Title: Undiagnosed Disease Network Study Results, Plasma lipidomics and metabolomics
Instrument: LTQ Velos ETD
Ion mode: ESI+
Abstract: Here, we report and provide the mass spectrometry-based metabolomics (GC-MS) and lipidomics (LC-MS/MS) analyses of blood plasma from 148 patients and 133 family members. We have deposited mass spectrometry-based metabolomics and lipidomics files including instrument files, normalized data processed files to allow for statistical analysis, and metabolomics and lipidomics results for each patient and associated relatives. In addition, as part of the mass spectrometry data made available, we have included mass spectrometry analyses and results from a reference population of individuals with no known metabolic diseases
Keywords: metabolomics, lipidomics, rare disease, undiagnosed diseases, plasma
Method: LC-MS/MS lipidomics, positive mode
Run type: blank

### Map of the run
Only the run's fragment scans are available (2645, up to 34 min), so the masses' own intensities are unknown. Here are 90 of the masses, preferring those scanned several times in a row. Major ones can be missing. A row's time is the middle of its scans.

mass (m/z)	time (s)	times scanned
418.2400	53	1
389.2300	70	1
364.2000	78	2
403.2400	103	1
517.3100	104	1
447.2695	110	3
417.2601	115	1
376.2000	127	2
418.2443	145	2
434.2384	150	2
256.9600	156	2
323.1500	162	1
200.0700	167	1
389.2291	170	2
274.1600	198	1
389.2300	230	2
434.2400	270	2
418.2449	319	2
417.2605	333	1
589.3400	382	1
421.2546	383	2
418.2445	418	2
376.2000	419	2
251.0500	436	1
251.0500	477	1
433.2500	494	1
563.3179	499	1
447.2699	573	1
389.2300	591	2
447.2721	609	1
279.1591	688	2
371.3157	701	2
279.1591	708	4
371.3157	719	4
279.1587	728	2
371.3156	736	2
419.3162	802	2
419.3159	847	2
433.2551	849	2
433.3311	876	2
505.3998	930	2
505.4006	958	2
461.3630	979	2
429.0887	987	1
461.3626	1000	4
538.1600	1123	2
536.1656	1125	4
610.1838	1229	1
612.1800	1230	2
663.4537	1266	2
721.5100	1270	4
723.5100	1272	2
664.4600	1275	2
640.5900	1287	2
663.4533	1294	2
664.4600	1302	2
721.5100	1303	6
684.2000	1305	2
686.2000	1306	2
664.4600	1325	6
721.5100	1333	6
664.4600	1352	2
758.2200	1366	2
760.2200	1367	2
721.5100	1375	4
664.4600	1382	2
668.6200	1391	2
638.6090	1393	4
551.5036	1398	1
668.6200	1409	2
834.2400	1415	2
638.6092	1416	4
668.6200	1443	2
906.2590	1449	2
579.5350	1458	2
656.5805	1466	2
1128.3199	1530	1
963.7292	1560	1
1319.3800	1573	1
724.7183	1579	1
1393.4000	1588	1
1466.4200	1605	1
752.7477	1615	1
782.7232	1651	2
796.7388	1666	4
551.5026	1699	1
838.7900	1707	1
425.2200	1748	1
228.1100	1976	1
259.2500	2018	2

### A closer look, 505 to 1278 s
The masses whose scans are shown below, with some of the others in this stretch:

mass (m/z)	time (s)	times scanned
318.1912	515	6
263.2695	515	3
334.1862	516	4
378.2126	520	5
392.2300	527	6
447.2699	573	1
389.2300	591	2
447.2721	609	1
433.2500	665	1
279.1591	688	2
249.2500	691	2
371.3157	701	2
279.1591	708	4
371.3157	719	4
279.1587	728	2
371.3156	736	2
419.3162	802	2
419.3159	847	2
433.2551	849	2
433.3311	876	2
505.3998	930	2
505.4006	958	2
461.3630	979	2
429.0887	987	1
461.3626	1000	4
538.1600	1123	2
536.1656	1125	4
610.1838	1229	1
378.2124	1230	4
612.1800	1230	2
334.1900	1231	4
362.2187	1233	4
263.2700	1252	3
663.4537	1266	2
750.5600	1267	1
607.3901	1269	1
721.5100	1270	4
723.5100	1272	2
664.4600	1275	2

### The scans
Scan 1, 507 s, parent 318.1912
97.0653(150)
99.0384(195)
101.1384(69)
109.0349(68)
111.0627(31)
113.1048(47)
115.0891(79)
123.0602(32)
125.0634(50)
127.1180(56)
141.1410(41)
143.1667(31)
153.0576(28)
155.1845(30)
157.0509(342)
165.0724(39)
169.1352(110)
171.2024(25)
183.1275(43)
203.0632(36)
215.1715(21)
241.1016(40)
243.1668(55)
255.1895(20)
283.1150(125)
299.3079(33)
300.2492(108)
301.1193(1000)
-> Ion formula C15H28NO6+; adduct and structure open. This scan alone may not settle the call. Much of the strong signal is not assigned to this ion.

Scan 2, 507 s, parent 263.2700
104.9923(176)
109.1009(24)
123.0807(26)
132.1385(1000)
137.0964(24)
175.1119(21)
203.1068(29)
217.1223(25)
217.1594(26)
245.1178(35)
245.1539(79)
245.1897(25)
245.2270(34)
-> Ion formula probably C14H35N2O2+. Confidence 0.74.
Peak formulas, by exact mass:
- 132.1385 C7H18NO+

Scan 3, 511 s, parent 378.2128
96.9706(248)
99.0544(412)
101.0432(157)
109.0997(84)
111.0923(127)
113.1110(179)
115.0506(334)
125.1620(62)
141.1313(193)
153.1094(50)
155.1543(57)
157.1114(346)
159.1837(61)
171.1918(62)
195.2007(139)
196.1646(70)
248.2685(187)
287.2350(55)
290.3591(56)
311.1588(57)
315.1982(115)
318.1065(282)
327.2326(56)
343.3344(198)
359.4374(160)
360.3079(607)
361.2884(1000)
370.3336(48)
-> Fragments with one fitting formula: 155.1543 C9H19N2+, 115.0506 C4H7N2O2+, 111.0923 C6H11N2+. No confident formula. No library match.

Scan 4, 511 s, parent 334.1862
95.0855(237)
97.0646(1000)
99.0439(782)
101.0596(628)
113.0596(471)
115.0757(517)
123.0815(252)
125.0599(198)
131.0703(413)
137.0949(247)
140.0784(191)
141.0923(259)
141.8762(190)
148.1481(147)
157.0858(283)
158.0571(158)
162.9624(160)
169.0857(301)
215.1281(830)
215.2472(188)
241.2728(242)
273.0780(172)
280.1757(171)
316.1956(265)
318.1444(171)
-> Ion C15H28NO7+, likely [M+NH4]+ of C15H24O7; structure open. This scan alone may not settle the call. Confidence 0.73.
Peak formulas, by exact mass:
- 95.0855 C7H11+
- 97.0646 C6H9O+
- 99.0439 C5H7O2+
- 101.0596 C5H9O2+
- 113.0596 C6H9O2+
- 115.0757 C6H11O2+
- 123.0815 C8H11O+
- 125.0599 C7H9O2+
- 131.0703 C6H11O3+
- 157.0858 C8H13O3+
- 169.0857 C9H13O3+
- 215.1281 C11H19O4+
- 280.1757 C12H26NO6+ (loss of C3H2O)

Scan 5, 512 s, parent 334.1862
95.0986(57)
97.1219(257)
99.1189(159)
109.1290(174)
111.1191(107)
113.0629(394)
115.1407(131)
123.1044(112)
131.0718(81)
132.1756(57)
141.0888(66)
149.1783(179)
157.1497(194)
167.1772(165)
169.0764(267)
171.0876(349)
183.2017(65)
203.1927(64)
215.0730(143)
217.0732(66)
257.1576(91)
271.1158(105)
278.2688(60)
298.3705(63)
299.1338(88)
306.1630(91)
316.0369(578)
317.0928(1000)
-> Ion formula C15H28NO7+; adduct and structure open. This scan alone may not settle the call. Much of the strong signal is not assigned to this ion.

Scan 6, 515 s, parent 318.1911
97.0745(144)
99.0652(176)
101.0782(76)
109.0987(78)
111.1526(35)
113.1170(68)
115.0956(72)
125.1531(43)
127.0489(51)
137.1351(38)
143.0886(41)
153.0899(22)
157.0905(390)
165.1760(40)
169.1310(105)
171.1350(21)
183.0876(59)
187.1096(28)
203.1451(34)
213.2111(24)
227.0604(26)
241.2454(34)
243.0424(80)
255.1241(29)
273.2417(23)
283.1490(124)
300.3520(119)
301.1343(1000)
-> Ion formula C15H28NO6+; adduct and structure open. This scan alone may not settle the call. Much of the strong signal is not assigned to this ion.

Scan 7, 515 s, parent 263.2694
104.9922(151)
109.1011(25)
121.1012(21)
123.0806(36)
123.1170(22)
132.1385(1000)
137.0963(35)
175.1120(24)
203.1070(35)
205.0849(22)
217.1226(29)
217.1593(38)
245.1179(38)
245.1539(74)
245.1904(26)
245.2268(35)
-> Ion formula probably C14H35N2O2+. Confidence 0.74.
Peak formulas, by exact mass:
- 132.1385 C7H18NO+

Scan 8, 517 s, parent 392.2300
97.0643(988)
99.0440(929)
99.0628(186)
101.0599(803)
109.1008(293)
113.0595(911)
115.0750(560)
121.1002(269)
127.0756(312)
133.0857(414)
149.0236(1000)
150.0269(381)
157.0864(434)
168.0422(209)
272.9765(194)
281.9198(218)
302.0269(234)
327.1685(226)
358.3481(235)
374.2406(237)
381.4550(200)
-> Fragments with one fitting formula: 157.0864 C8H13O3+, 133.0857 C6H13O3+, 127.0756 C7H11O2+, 115.0750 C6H11O2+, 113.0595 C6H9O2+, 109.1008 C8H13+, 101.0599 C5H9O2+, 99.0440 C5H7O2+. Commonly read as 133.0857 (polyethylene glycol unit), though other structures fit. No confident formula. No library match.

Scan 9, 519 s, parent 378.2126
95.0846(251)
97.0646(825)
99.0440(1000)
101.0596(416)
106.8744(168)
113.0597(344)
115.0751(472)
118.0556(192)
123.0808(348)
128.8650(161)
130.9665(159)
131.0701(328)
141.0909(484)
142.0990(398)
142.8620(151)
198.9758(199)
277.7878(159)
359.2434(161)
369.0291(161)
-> Ion formula probably C17H32NO8+. The call may need more than this one scan. Confidence 0.65.
Peak formulas, by exact mass:
- 95.0846 C7H11+
- 97.0646 C6H9O+
- 99.0440 C5H7O2+
- 101.0596 C5H9O2+
- 113.0597 C6H9O2+
- 115.0751 C6H11O2+
- 123.0808 C8H11O+
- 131.0701 C6H11O3+
- 141.0909 C8H13O2+

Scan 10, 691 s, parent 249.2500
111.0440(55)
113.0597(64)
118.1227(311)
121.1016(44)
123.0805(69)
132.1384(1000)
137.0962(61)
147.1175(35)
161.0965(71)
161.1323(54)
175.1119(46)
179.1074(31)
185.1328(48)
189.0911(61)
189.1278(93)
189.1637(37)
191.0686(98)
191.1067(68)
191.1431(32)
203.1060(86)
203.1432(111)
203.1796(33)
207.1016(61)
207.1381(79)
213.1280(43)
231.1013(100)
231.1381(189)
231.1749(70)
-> No confident formula. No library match.

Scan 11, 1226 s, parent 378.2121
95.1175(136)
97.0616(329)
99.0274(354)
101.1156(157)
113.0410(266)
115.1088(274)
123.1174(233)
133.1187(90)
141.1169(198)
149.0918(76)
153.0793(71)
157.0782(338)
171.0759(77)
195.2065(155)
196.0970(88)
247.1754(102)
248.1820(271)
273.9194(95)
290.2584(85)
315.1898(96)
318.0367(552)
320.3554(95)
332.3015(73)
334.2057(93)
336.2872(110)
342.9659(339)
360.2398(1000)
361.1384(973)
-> Ion formula probably C17H32NO8+. This scan alone may not settle the call. Much of the strong signal is not assigned to this ion.

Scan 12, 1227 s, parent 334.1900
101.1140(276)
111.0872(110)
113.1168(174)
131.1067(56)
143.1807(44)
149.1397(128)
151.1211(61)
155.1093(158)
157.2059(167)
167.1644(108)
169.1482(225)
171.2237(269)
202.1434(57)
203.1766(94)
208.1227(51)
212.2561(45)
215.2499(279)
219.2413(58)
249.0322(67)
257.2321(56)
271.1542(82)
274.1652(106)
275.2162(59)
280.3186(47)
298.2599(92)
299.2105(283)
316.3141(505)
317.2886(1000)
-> Fragments with one fitting formula: 149.1397 C5H17N4O+, 131.1067 C7H15O2+. No confident formula. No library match.

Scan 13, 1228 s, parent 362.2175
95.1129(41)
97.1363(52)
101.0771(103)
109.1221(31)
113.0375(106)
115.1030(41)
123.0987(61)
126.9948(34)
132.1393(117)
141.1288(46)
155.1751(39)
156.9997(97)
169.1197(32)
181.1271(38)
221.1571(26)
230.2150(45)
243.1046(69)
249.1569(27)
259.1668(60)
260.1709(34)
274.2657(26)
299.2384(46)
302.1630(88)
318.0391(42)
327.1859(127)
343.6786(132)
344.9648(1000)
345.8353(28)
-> Ion formula C17H32NO7+; adduct and structure open. This scan alone may not settle the call. Much of the strong signal is not assigned to this ion.

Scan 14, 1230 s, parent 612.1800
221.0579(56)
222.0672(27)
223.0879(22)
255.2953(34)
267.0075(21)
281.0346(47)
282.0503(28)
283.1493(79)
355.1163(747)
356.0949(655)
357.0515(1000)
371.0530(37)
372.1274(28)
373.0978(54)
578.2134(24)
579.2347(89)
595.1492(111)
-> Likely siloxane background ion. This scan alone may not settle the call. Confidence 0.83.

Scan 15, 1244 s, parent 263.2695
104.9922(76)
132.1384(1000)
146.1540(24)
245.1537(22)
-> Ion formula probably C14H35N2O2+. Confidence 0.74.
Peak formulas, by exact mass:
- 132.1384 C7H18NO+

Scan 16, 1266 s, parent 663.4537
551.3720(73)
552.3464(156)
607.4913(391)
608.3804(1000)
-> Ion formula C42H64O4P+; adduct and structure open. This scan alone may not settle the call. Much of the strong signal is not assigned to this ion.

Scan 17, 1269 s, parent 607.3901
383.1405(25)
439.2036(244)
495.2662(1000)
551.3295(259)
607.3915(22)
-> Ion C38H56O4P+, likely [M+H]+ of C38H55O4P; structure open. Confidence 0.88.
Ranked candidates for C38H55O4P [M+H]+:
- 0.16 CC(C)(C)c1ccc(OP(=O)(Oc2ccc(C(C)(C)C)cc2C(C)(C)C)Oc2ccc(C(C)(C)C)cc2C(C)(C)C)cc1 (in silico)
- 0.04 (2-tert-butylphenyl) bis(2,4-ditert-butylphenyl) phosphate, CC(C)(C)c1ccc(OP(=O)(Oc2ccccc2C(C)(C)C)Oc2ccc(C(C)(C)C)cc2C(C)(C)C)c(C(C)(C)C)c1
- 0.80 something else
Peak formulas, by exact mass:
- 439.2036 C26H32O4P+
- 495.2662 C30H40O4P+
- 551.3295 C34H48O4P+ (loss of C4H8)
- 607.3915 C38H56O4P+ precursor

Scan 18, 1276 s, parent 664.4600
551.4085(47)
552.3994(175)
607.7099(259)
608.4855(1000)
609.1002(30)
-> Ion formula probably C42H64O4P+. The selected precursor is its M+1 isotope peak.

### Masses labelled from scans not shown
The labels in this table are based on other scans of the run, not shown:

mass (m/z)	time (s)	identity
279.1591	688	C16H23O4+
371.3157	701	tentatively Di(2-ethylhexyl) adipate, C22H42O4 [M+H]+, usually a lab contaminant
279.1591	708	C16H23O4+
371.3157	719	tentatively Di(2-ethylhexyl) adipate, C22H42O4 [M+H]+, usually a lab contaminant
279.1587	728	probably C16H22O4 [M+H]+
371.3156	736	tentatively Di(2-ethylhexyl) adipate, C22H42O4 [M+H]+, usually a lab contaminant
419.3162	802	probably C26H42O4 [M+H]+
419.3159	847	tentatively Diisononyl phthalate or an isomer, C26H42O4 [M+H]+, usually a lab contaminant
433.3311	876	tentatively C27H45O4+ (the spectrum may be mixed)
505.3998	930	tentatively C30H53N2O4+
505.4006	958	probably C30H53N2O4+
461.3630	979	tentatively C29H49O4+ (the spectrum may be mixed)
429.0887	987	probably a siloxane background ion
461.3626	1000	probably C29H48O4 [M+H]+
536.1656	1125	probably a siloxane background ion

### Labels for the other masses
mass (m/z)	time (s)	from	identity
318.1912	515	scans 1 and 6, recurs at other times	probably C15H28NO6+ (the spectrum may be mixed) (perhaps background, or a peak's tail)
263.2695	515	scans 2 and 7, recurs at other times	tentatively C14H35N2O2+ (perhaps background, or a peak's tail)
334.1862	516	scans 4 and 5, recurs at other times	probably C15H24O7 [M+NH4]+ (perhaps background, or a peak's tail)
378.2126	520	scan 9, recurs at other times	tentatively C17H32NO8+ (perhaps background, or a peak's tail)
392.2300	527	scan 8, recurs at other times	no label (perhaps background, or a peak's tail)
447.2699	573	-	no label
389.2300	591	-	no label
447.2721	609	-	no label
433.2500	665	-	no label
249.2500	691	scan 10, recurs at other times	no label (perhaps background, or a peak's tail)
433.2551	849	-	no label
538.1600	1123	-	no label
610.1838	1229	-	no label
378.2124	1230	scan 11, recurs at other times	tentatively C17H32NO8+ (the spectrum may be mixed) (perhaps background, or a peak's tail)
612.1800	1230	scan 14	probably a siloxane background ion
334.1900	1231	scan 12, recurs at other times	no label (perhaps background, or a peak's tail)
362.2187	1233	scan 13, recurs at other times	probably C17H32NO7+ (the spectrum may be mixed) (perhaps background, or a peak's tail)
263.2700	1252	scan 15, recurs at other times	tentatively C14H35N2O2+ (perhaps background, or a peak's tail)
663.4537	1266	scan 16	probably C42H64O4P+ (the spectrum may be mixed)
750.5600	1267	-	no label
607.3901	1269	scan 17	probably C38H55O4P [M+H]+
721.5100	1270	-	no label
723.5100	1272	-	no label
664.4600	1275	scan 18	perhaps an isotope peak of C42H64O4P+